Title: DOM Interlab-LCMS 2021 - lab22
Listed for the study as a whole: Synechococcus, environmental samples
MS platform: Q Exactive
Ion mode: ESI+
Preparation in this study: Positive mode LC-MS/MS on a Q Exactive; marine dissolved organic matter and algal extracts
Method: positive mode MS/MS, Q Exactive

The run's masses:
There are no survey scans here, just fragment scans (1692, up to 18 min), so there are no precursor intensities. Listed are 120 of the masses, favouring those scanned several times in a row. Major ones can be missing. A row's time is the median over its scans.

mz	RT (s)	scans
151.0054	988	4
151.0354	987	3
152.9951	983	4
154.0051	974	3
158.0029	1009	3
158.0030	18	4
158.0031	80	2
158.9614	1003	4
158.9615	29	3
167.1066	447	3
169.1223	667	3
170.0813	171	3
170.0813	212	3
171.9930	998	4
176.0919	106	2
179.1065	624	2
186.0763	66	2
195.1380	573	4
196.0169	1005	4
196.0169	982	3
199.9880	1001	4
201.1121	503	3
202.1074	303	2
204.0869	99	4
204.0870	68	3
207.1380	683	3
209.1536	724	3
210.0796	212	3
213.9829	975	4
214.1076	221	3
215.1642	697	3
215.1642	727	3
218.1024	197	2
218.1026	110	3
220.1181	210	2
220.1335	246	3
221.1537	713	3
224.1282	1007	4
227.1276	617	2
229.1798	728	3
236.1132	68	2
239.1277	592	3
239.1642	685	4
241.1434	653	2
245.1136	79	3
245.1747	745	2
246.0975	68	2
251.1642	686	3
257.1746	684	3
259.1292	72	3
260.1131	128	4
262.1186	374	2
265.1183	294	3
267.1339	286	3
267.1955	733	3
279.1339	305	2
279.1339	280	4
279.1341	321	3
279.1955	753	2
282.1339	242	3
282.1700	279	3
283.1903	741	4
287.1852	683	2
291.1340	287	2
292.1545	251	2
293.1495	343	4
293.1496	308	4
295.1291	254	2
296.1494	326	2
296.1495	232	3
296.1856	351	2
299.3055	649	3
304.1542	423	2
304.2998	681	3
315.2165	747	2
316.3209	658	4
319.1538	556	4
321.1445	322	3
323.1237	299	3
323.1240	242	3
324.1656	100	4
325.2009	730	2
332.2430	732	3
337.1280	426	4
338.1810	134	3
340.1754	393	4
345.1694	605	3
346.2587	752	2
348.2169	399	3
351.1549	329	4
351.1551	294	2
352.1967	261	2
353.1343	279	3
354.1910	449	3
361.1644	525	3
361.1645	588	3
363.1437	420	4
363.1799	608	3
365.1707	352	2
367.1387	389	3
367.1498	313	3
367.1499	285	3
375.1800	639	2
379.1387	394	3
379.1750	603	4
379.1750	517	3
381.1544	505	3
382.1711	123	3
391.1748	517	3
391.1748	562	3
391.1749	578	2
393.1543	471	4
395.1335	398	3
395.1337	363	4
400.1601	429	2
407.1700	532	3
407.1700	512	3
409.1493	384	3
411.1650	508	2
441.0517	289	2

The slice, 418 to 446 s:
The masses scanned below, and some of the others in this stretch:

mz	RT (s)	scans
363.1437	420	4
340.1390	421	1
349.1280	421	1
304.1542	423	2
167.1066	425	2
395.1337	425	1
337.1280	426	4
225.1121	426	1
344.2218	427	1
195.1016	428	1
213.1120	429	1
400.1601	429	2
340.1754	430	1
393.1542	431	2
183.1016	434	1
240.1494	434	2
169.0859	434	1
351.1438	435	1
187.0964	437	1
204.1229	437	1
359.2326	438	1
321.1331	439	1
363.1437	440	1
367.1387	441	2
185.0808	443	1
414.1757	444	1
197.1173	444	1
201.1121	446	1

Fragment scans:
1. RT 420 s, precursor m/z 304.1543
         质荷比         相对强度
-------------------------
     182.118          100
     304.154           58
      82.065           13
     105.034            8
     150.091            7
[M+H]+, C17H21NO4, C12CCC(CC(OC(=O)c3ccccc3)C1C(=O)OC)N2C, Cocaine [level 2].
Peak formulas, by exact mass:
- 304.154 = C17H22NO4+ precursor
- 182.118 = C10H16NO2+ from *C1CC2CCC(C1C(=O)OC)N2C
- 150.091 = C9H12NO+
- 105.034 = C7H5O+ benzoyl
- 82.065 = C5H8N+

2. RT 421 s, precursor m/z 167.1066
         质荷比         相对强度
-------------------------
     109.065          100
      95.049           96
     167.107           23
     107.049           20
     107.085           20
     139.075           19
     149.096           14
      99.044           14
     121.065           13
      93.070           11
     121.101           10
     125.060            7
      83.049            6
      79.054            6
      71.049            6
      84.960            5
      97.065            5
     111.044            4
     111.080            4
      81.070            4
The ion is C10H15O2+. Confidence 1.00.
Peak formulas, by exact mass:
- 167.107 = C10H15O2+ precursor
- 149.096 = C10H13O+ (H2O lost)
- 139.075 = C8H11O2+ (C2H4 lost)
- 125.060 = C7H9O2+ (C3H6 lost)
- 121.101 = C9H13+ (CH2O2 lost)
- 121.065 = C8H9O+ (C2H6O lost)
- 111.080 = C7H11O+ (C3H4O lost)
- 111.044 = C6H7O2+ (C4H8 lost)
- 109.065 = C7H9O+ (C3H6O lost)
- 107.085 = C8H11+ (C2H4O2 lost)
- 107.049 = C7H7O+ (C3H8O lost)
- 99.044 = C5H7O2+ (C5H8 lost)
- 97.065 = C6H9O+ (C4H6O lost)
- 95.049 = C6H7O+ (C4H8O lost)
- 93.070 = C7H9+ (C3H6O2 lost)
- 83.049 = C5H7O+ (C5H8O lost)
- 81.070 = C6H9+ (C4H6O2 lost)
- 79.054 = C6H7+ (C4H8O2 lost)
- 71.049 = C4H7O+ (C6H8O lost)

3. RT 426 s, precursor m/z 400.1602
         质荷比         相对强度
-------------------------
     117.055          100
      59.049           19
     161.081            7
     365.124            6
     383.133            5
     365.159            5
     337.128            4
Tentative composition C18H26NO9+. Confidence 0.86.
Peak formulas, by exact mass:
- 383.133 = C18H23O9+ (NH3 lost)
- 365.124 = C18H21O8+ (H2O + NH3 lost)
- 337.128 = C17H21O7+ (CH5NO2 lost)
- 161.081 = C7H13O4+
- 117.055 = C5H9O3+
- 59.049 = C3H7O+

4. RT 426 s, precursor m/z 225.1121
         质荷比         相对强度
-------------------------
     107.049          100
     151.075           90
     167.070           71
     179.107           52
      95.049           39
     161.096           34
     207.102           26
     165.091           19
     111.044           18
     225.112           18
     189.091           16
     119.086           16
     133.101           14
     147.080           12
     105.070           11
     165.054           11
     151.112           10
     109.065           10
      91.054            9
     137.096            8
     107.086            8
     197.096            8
The ion is C12H17O4+. Confidence 1.00.
Peak formulas, by exact mass:
- 225.112 = C12H17O4+ precursor
- 207.102 = C12H15O3+ (H2O lost)
- 189.091 = C12H13O2+ (2 H2O lost)
- 179.107 = C11H15O2+ (CH2O2 lost)
- 167.070 = C9H11O3+ (C3H6O lost)
- 165.091 = C10H13O2+ (C2H4O2 lost)
- 165.054 = C9H9O3+ (C3H8O lost)
- 161.096 = C11H13O+ (CH2O2 + H2O lost)
- 151.112 = C10H15O+ (C2H2O3 lost)
- 151.075 = C9H11O2+ (C3H6O2 lost)
- 147.080 = C10H11O+ (C2H6O3 lost)
- 137.096 = C9H13O+ (C3H4O3 lost)
- 133.101 = C10H13+ (C2H4O4 lost)
- 119.086 = C9H11+
- 111.044 = C6H7O2+
- 109.065 = C7H9O+
- 107.086 = C8H11+
- 107.049 = C7H7O+
- 105.070 = C8H9+
- 95.049 = C6H7O+
- 91.054 = C7H7+

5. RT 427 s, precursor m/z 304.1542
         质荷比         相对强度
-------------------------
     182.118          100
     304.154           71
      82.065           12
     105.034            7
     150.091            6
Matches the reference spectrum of Cocaine. Formula C17H21NO4, ion [M+H]+, structure COC(=O)C1C(OC(=O)c2ccccc2)CC2CCC1N2C.
Peak formulas, by exact mass:
- 304.154 = C17H22NO4+ precursor
- 182.118 = C10H16NO2+ from *C1CC2CCC(C1C(=O)OC)N2C
- 150.091 = C9H12NO+
- 105.034 = C7H5O+ benzoyl
- 82.065 = C5H8N+

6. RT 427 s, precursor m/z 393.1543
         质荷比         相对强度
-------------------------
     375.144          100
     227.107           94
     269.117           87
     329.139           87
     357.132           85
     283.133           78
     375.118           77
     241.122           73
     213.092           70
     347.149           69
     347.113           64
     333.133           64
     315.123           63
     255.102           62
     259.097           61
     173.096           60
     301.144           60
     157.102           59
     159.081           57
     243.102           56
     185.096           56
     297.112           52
C20H25O8+; most likely C20H24O8 as [M+H]+. No structure assigned. Confidence 0.88.
Peak formulas, by exact mass:
- 375.144 = C20H23O7+ (H2O lost)
- 347.149 = C19H23O6+ (CH2O2 lost)
- 347.113 = C18H19O7+ (C2H6O lost)
- 333.133 = C18H21O6+ (C2H4O2 lost)
- 329.139 = C19H21O5+ (CH2O2 + H2O lost)
- 315.123 = C18H19O5+ (C2H6O3 lost)
- 301.144 = C18H21O4+ (C2H4O4 lost)
- 297.112 = C18H17O4+
- 283.133 = C18H19O3+
- 269.117 = C17H17O3+
- 259.097 = C15H15O4+
- 255.102 = C16H15O3+
- 243.102 = C15H15O3+
- 241.122 = C16H17O2+
- 227.107 = C15H15O2+
- 213.092 = C14H13O2+
- 185.096 = C13H13O+
- 173.096 = C12H13O+
- 159.081 = C11H11O+
- 157.102 = C12H13+
Chance of each structure for C20H24O8 [M+H]+:
- CC1C(=O)OC2CC34C5CC(C(C)(C)C)C36CC(=O)OC6OC4(C(=O)O5)C21O 0.19
- CC1C(=O)OC2C1C13OC4OC(=O)CC45C(C(C)(C)C)CC(OC1=O)C35C2O 0.10
- CC1C(=O)OC2CC34C5CC(C(C)(C)C)C36C(OC(=O)C6O)OC4(C(=O)O5)C21 0.10
- CC1C(C)C23C(OC(=O)C2O)OC24C(=O)OC1C32C(C)C1OC(=O)C(C)C14C 0.07
- something else 0.54

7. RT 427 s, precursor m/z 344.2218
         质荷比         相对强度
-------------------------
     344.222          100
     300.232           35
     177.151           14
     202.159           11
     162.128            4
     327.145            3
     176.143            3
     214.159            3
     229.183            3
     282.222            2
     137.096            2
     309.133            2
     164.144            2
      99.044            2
The ion is C21H30NO3+. Confidence 1.00.
Peak formulas, by exact mass:
- 344.222 = C21H30NO3+ precursor
- 300.232 = C20H30NO+ (CO2 lost)
- 282.222 = C20H28N+ (CH2O3 lost)
- 214.159 = C15H20N+
- 202.159 = C14H20N+
- 177.151 = C12H19N+•
- 176.143 = C12H18N+
- 164.144 = C11H18N+
- 162.128 = C11H16N+
- 137.096 = C9H13O+
- 99.044 = C5H7O2+

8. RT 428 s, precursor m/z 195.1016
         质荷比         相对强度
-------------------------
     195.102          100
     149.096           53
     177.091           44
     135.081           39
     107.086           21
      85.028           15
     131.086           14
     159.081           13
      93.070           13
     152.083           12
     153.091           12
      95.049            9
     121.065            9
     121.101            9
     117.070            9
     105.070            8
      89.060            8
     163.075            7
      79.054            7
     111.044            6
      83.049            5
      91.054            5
The ion is C11H15O3+. Confidence 1.00.
Peak formulas, by exact mass:
- 195.102 = C11H15O3+ precursor
- 177.091 = C11H13O2+ (H2O lost)
- 163.075 = C10H11O2+ (CH4O lost)
- 159.081 = C11H11O+ (2 H2O lost)
- 153.091 = C9H13O2+ (C2H2O lost)
- 152.083 = C9H12O2+•
- 149.096 = C10H13O+ (CH2O2 lost)
- 135.081 = C9H11O+ (C2H4O2 lost)
- 131.086 = C10H11+ (CH2O2 + H2O lost)
- 121.101 = C9H13+ (C2H2O3 lost)
- 121.065 = C8H9O+ (C3H6O2 lost)
- 117.070 = C9H9+ (C2H6O3 lost)
- 111.044 = C6H7O2+ (C5H8O lost)
- 107.086 = C8H11+ (C3H4O3 lost)
- 105.070 = C8H9+ (C3H6O3 lost)
- 95.049 = C6H7O+
- 93.070 = C7H9+
- 91.054 = C7H7+
- 85.028 = C4H5O2+
- 83.049 = C5H7O+
- 79.054 = C6H7+

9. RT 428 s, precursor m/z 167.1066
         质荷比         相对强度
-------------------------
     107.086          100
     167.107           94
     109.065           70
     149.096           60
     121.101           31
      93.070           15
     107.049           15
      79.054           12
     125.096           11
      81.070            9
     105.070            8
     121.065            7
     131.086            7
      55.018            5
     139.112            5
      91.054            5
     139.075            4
The ion is C10H15O2+. Confidence 1.00.
Peak formulas, by exact mass:
- 167.107 = C10H15O2+ precursor
- 149.096 = C10H13O+ (H2O lost)
- 139.112 = C9H15O+ (CO lost)
- 139.075 = C8H11O2+ (C2H4 lost)
- 131.086 = C10H11+ (2 H2O lost)
- 125.096 = C8H13O+ (C2H2O lost)
- 121.101 = C9H13+ (CH2O2 lost)
- 121.065 = C8H9O+ (C2H6O lost)
- 109.065 = C7H9O+ (C3H6O lost)
- 107.086 = C8H11+ (C2H4O2 lost)
- 107.049 = C7H7O+ (C3H8O lost)
- 105.070 = C8H9+ (C2H6O2 lost)
- 93.070 = C7H9+ (C3H6O2 lost)
- 91.054 = C7H7+ (C3H8O2 lost)
- 81.070 = C6H9+ (C4H6O2 lost)
- 79.054 = C6H7+ (C4H8O2 lost)
- 55.018 = C3H3O+

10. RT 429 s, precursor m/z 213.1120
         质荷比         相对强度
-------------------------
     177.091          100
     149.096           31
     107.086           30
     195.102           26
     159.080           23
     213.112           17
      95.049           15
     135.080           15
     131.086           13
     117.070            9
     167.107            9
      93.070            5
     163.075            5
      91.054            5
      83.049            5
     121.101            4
C11H17O4+; most likely C11H16O4 as [M+H]+. No structure assigned. Confidence 0.76.
Peak formulas, by exact mass:
- 213.112 = C11H17O4+ precursor
- 195.102 = C11H15O3+ (H2O lost)
- 177.091 = C11H13O2+ (2 H2O lost)
- 167.107 = C10H15O2+ (CH2O2 lost)
- 163.075 = C10H11O2+
- 159.080 = C11H11O+ (3 H2O lost)
- 149.096 = C10H13O+ (CH2O2 + H2O lost)
- 135.080 = C9H11O+ (C2H6O3 lost)
- 131.086 = C10H11+
- 121.101 = C9H13+ (C2H4O4 lost)
- 117.070 = C9H9+
- 107.086 = C8H11+
- 95.049 = C6H7O+
- 93.070 = C7H9+
- 91.054 = C7H7+
- 83.049 = C5H7O+

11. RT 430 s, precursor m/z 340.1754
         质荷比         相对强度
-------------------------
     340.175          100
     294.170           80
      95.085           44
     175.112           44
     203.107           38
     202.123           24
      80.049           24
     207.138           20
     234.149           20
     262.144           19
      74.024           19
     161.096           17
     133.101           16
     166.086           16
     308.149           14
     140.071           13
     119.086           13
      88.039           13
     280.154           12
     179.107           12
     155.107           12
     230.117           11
C17H26NO6+; most likely C17H25NO6 as [M+H]+. No structure assigned. Confidence 0.97. Class: Carboxylic acids and derivatives.
Peak formulas, by exact mass:
- 340.175 = C17H26NO6+ precursor
- 308.149 = C16H22NO5+ (CH4O lost)
- 294.170 = C16H24NO4+ (CH2O2 lost)
- 280.154 = C15H22NO4+ (C2H4O2 lost)
- 262.144 = C15H20NO3+ (C2H6O3 lost)
- 234.149 = C14H20NO2+
- 230.117 = C14H16NO2+
- 207.138 = C13H19O2+
- 203.107 = C13H15O2+
- 202.123 = C13H16NO+
- 179.107 = C11H15O2+
- 175.112 = C12H15O+
- 166.086 = C9H12NO2+
- 161.096 = C11H13O+
- 155.107 = C9H15O2+
- 140.071 = C7H10NO2+
- 133.101 = C10H13+
- 119.086 = C9H11+
- 95.085 = C7H11+
- 88.039 = C3H6NO2+
- 80.049 = C5H6N+
- 74.024 = C2H4NO2+

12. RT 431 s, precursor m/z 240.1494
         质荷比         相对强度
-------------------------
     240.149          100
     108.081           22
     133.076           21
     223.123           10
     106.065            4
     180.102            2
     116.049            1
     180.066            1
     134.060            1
C15H17N3, seen as [M+H]+. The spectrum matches Ditolylguanidine, Cc1ccccc1NC(=N)Nc1ccccc1C (MSI level 2).
Peak formulas, by exact mass:
- 240.149 = C15H18N3+ precursor
- 223.123 = C15H15N2+ (NH3 lost)
- 133.076 = C8H9N2+ from *C(=N)Nc1ccccc1C
- 116.049 = C8H6N+
- 108.081 = C7H10N+ from *Nc1ccccc1C
- 106.065 = C7H8N+ from *Nc1ccccc1C

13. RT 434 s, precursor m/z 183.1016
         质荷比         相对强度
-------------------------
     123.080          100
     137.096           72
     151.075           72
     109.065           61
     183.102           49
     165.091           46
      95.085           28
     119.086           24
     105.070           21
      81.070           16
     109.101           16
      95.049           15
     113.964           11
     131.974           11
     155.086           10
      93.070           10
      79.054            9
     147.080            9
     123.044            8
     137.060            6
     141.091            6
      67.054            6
The ion is C10H15O3+. Confidence 0.98.
Peak formulas, by exact mass:
- 183.102 = C10H15O3+ precursor
- 165.091 = C10H13O2+ (H2O lost)
- 151.075 = C9H11O2+ (CH4O lost)
- 147.080 = C10H11O+ (2 H2O lost)
- 141.091 = C8H13O2+ (C2H2O lost)
- 137.096 = C9H13O+ (CH2O2 lost)
- 137.060 = C8H9O2+ (C2H6O lost)
- 123.080 = C8H11O+ (C2H4O2 lost)
- 123.044 = C7H7O2+ (C3H8O lost)
- 119.086 = C9H11+ (CH2O2 + H2O lost)
- 109.101 = C8H13+ (C2H2O3 lost)
- 109.065 = C7H9O+ (C3H6O2 lost)
- 105.070 = C8H9+ (C2H6O3 lost)
- 95.085 = C7H11+ (C3H4O3 lost)
- 95.049 = C6H7O+ (C4H8O2 lost)
- 93.070 = C7H9+ (C3H6O3 lost)
- 81.070 = C6H9+
- 79.054 = C6H7+
- 67.054 = C5H7+

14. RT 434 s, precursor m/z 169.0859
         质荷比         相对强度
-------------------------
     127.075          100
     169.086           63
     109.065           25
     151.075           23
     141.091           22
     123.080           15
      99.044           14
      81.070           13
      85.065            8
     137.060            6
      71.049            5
C9H13O3+; most likely C9H12O3 as [M+H]+. No structure assigned. Confidence 0.92.
Peak formulas, by exact mass:
- 169.086 = C9H13O3+ precursor
- 151.075 = C9H11O2+ (H2O lost)
- 141.091 = C8H13O2+ (CO lost)
- 137.060 = C8H9O2+ (CH4O lost)
- 127.075 = C7H11O2+ (C2H2O lost)
- 123.080 = C8H11O+ (CH2O2 lost)
- 109.065 = C7H9O+ (C2H4O2 lost)
- 99.044 = C5H7O2+ (C4H6O lost)
- 85.065 = C5H9O+ (C4H4O2 lost)
- 81.070 = C6H9+ (C3H4O3 lost)
- 71.049 = C4H7O+ (C5H6O2 lost)
Chance of each structure for C9H12O3 [M+H]+:
- 3-methyl-4,7-dioxooct-2-enal, CC(=O)CCC(=O)C(C)=CC=O 0.06
- 3-acetyl-4-methylhex-3-ene-2,5-dione, CC(=O)C(C)=C(C(C)=O)C(C)=O 0.05
- 4-acetylhept-3-ene-2,6-dione, CC(=O)C=C(CC(C)=O)C(C)=O 0.04
- CC(=O)C1=C(C)OC2OCCC12 0.04
- something else 0.81

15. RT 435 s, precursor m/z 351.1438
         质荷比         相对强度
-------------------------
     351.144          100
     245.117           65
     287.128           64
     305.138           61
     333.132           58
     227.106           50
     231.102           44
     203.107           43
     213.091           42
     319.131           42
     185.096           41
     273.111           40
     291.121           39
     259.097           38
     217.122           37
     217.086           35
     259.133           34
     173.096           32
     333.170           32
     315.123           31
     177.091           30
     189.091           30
C18H23O7+; most likely C18H22O7 as [M+H]+. No structure assigned. Confidence 0.83.
Peak formulas, by exact mass:
- 351.144 = C18H23O7+ precursor
- 315.123 = C18H19O5+ (2 H2O lost)
- 305.138 = C17H21O5+ (CH2O2 lost)
- 287.128 = C17H19O4+ (CH2O2 + H2O lost)
- 273.111 = C16H17O4+ (C2H6O3 lost)
- 259.133 = C16H19O3+ (C2H4O4 lost)
- 259.097 = C15H15O4+ (C3H8O3 lost)
- 245.117 = C15H17O3+
- 231.102 = C14H15O3+
- 227.106 = C15H15O2+
- 217.122 = C14H17O2+
- 217.086 = C13H13O3+
- 213.091 = C14H13O2+
- 203.107 = C13H15O2+
- 189.091 = C12H13O2+
- 185.096 = C13H13O+
- 177.091 = C11H13O2+
- 173.096 = C12H13O+
Chance of each structure for C18H22O7 [M+H]+:
- CC1C(=O)OC2CC34C5CC(C(C)(C)C)C3C(=O)OC4(C(=O)O5)C21O 0.06
- CCc1oc(=O)cc2c1CC1OC(=O)C3(C)C(O)C(O)C(O)C2(C)C13 0.04
- CC(O)C1OC(=O)C=C2C3(C)C(O)CCC4(C)C(=O)OC(C43)C3OC213 0.04
- CC(C)C1OC(=O)C2=C1C(O)C1OC(=O)C3(C)C(O)C4OC4C2(C)C13 0.03
- something else 0.83

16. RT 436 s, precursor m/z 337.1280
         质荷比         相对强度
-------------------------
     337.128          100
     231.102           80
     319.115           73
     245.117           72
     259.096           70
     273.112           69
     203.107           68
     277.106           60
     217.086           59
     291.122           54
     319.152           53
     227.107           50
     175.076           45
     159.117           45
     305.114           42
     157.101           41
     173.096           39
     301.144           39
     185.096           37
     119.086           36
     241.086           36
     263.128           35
The ion is C17H21O7+. Confidence 0.99.
Peak formulas, by exact mass:
- 337.128 = C17H21O7+ precursor
- 291.122 = C16H19O5+ (CH2O2 lost)
- 273.112 = C16H17O4+ (CH2O2 + H2O lost)
- 263.128 = C15H19O4+ (C2H2O3 lost)
- 259.096 = C15H15O4+ (C2H6O3 lost)
- 245.117 = C15H17O3+ (C2H4O4 lost)
- 241.086 = C15H13O3+
- 231.102 = C14H15O3+
- 227.107 = C15H15O2+
- 217.086 = C13H13O3+
- 203.107 = C13H15O2+
- 185.096 = C13H13O+
- 175.076 = C11H11O2+
- 173.096 = C12H13O+
- 159.117 = C12H15+
- 157.101 = C12H13+
- 119.086 = C9H11+

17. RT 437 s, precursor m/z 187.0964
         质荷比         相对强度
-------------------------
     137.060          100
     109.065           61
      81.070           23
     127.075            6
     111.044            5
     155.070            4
The ion is C9H15O4+. Confidence 1.00.
Peak formulas, by exact mass:
- 155.070 = C8H11O3+ (CH4O lost)
- 137.060 = C8H9O2+
- 127.075 = C7H11O2+ (C2H4O2 lost)
- 111.044 = C6H7O2+ (C3H8O2 lost)
- 109.065 = C7H9O+ (C2H6O3 lost)
- 81.070 = C6H9+

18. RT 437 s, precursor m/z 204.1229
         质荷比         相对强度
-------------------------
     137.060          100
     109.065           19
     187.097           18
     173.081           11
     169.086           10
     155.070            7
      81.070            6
The ion is C9H18NO4+. Confidence 1.00.
Peak formulas, by exact mass:
- 187.097 = C9H15O4+ (NH3 lost)
- 173.081 = C8H13O4+ (CH5N lost)
- 169.086 = C9H13O3+ (H2O + NH3 lost)
- 155.070 = C8H11O3+
- 137.060 = C8H9O2+
- 109.065 = C7H9O+
- 81.070 = C6H9+

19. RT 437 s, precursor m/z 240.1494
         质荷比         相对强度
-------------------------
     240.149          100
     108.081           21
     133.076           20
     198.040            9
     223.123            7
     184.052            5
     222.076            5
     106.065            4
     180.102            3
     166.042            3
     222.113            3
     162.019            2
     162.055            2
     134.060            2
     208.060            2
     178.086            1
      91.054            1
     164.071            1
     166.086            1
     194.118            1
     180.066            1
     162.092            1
C15H17N3, seen as [M+H]+; assigned to Ditolylguanidine, Cc1ccccc1N=C(N)Nc1ccccc1C. Confidence 1.00. Class: Benzene and substituted derivatives.
Peak formulas, by exact mass:
- 240.149 = C15H18N3+ precursor
- 223.123 = C15H15N2+ (NH3 lost)
- 133.076 = C8H9N2+ from *C(N)=Nc1ccccc1C
- 108.081 = C7H10N+ from *Nc1ccccc1C
- 106.065 = C7H8N+ from *Nc1ccccc1C
- 91.054 = C7H7+ from *c1ccccc1C
Chance of each structure for C15H17N3 [M+H]+:
- Ditolylguanidine, Cc1ccccc1N=C(N)Nc1ccccc1C 1.00
- something else 0.00

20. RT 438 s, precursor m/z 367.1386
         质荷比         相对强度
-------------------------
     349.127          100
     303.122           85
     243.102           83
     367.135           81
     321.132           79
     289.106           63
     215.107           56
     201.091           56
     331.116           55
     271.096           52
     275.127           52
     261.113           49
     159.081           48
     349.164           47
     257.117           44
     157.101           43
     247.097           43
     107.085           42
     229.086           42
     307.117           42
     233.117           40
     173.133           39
C18H23O8+; most likely C18H22O8 as [M+H]+. No structure assigned. Confidence 0.85.
Peak formulas, by exact mass:
- 367.135 = C18H23O8+ precursor
- 349.127 = C18H21O7+ (H2O lost)
- 307.117 = C16H19O6+ (C2H4O2 lost)
- 303.122 = C17H19O5+ (CH2O2 + H2O lost)
- 289.106 = C16H17O5+ (C2H6O3 lost)
- 271.096 = C16H15O4+
- 261.113 = C15H17O4+
- 257.117 = C16H17O3+
- 247.097 = C14H15O4+
- 243.102 = C15H15O3+
- 233.117 = C14H17O3+
- 229.086 = C14H13O3+
- 215.107 = C14H15O2+
- 201.091 = C13H13O2+
- 173.133 = C13H17+
- 159.081 = C11H11O+
- 157.101 = C12H13+
- 107.085 = C8H11+

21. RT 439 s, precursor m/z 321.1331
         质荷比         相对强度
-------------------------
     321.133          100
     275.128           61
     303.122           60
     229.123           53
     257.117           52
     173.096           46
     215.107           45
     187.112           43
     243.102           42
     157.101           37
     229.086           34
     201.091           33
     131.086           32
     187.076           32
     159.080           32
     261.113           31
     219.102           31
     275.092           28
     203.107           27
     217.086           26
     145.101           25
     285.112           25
The ion is C17H21O6+. Confidence 0.99.
Peak formulas, by exact mass:
- 321.133 = C17H21O6+ precursor
- 285.112 = C17H17O4+ (2 H2O lost)
- 275.128 = C16H19O4+ (CH2O2 lost)
- 275.092 = C15H15O5+ (C2H6O lost)
- 261.113 = C15H17O4+ (C2H4O2 lost)
- 257.117 = C16H17O3+ (CH2O2 + H2O lost)
- 243.102 = C15H15O3+ (C2H6O3 lost)
- 229.123 = C15H17O2+ (C2H4O4 lost)
- 229.086 = C14H13O3+ (C3H8O3 lost)
- 219.102 = C13H15O3+
- 217.086 = C13H13O3+
- 215.107 = C14H15O2+
- 203.107 = C13H15O2+
- 201.091 = C13H13O2+
- 187.112 = C13H15O+
- 187.076 = C12H11O2+
- 173.096 = C12H13O+
- 159.080 = C11H11O+
- 157.101 = C12H13+
- 145.101 = C11H13+
- 131.086 = C10H11+

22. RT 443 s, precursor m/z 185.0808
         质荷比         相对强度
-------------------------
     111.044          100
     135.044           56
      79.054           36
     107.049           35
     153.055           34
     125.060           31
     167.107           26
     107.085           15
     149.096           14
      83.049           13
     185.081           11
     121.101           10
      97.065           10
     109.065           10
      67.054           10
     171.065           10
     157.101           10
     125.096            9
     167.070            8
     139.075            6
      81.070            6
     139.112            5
The ion is C9H13O4+. Confidence 1.00.
Peak formulas, by exact mass:
- 185.081 = C9H13O4+ precursor
- 171.065 = C8H11O4+ (CH2 lost)
- 167.070 = C9H11O3+ (H2O lost)
- 153.055 = C8H9O3+ (CH4O lost)
- 139.075 = C8H11O2+ (CH2O2 lost)
- 135.044 = C8H7O2+
- 125.060 = C7H9O2+ (C2H4O2 lost)
- 111.044 = C6H7O2+ (C3H6O2 lost)
- 109.065 = C7H9O+ (C2H4O3 lost)
- 107.085 = C8H11+ (CH2O4 lost)
- 107.049 = C7H7O+ (C2H6O3 lost)
- 97.065 = C6H9O+ (C3H4O3 lost)
- 83.049 = C5H7O+
- 81.070 = C6H9+
- 79.054 = C6H7+
- 67.054 = C5H7+

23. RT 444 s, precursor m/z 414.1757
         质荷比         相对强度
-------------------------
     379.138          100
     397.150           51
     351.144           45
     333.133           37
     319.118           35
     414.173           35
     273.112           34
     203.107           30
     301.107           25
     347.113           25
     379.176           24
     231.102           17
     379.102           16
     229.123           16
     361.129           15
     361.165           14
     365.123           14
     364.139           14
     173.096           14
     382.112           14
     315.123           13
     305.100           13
The ion is C19H28NO9+. Confidence 0.98.
Peak formulas, by exact mass:
- 414.173 = C19H28NO9+ precursor
- 397.150 = C19H25O9+ (NH3 lost)
- 379.138 = C19H23O8+ (H2O + NH3 lost)
- 365.123 = C18H21O8+
- 364.139 = C18H22NO7+
- 361.129 = C19H21O7+ (2 H2O + NH3 lost)
- 351.144 = C18H23O7+ (CH5NO2 lost)
- 347.113 = C18H19O7+
- 333.133 = C18H21O6+
- 319.118 = C17H19O6+
- 315.123 = C18H19O5+
- 301.107 = C17H17O5+
- 273.112 = C16H17O4+
- 231.102 = C14H15O3+
- 229.123 = C15H17O2+
- 203.107 = C13H15O2+
- 173.096 = C12H13O+

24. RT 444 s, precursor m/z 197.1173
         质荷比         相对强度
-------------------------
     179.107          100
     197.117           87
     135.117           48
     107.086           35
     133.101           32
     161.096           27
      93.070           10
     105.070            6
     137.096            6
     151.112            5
[M+H]+, C11H16O3, CC1(C)CC(O)CC2(C)OC(=O)C=C12, Loliolide [level 2].
Peak formulas, by exact mass:
- 197.117 = C11H17O3+ precursor
- 179.107 = C11H15O2+ (H2O lost)
- 161.096 = C11H13O+ (2 H2O lost)
- 151.112 = C10H15O+ (CH2O2 lost)
- 137.096 = C9H13O+ (C2H4O2 lost)
- 135.117 = C10H15+ (CH2O3 lost)
- 133.101 = C10H13+ (CH2O2 + H2O lost)
- 107.086 = C8H11+ (C3H6O3 lost)
- 105.070 = C8H9+ (C3H8O3 lost)
- 93.070 = C7H9+

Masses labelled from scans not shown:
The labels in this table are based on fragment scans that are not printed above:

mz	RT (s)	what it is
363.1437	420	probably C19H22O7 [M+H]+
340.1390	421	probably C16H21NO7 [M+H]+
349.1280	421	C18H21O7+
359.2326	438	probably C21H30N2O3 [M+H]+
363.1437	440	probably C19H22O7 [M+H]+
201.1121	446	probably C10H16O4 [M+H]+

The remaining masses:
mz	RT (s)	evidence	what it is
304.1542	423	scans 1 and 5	putatively Cocaine, C17H21NO4 [M+H]+
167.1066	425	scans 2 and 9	C10H15O2+
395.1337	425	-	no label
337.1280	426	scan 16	C17H21O7+
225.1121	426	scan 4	C12H17O4+
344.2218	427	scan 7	C21H30NO3+
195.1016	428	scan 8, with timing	probably [M+H-H2O]+ of the molecule that gives 213.1120 (C11H16O4)
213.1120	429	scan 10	probably C11H16O4 [M+H]+
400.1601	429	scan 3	tentatively C18H26NO9+
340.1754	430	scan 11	probably C17H25NO6 [M+H]+
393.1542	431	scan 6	probably C20H24O8 [M+H]+
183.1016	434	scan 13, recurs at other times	C10H15O3+ (perhaps background, or a peak's tail)
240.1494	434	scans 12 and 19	putatively Ditolylguanidine, C15H17N3 [M+H]+, usually a lab contaminant
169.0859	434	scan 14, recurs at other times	probably C9H12O3 [M+H]+ (perhaps background, or a peak's tail)
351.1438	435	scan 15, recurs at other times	probably C18H22O7 [M+H]+ (perhaps background, or a peak's tail)
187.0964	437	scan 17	C9H15O4+
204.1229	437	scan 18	C9H18NO4+
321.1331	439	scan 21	C17H21O6+
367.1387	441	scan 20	probably C18H22O8 [M+H]+
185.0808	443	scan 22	C9H13O4+
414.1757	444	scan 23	C19H28NO9+
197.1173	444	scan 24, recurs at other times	putatively Loliolide, C11H16O3 [M+H]+ (perhaps background, or a peak's tail)

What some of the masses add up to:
- At 429 s, 2 masses probably come from one molecule, C11H16O4: 213.1120 [M+H]+ and 195.1016 [M+H-H2O]+.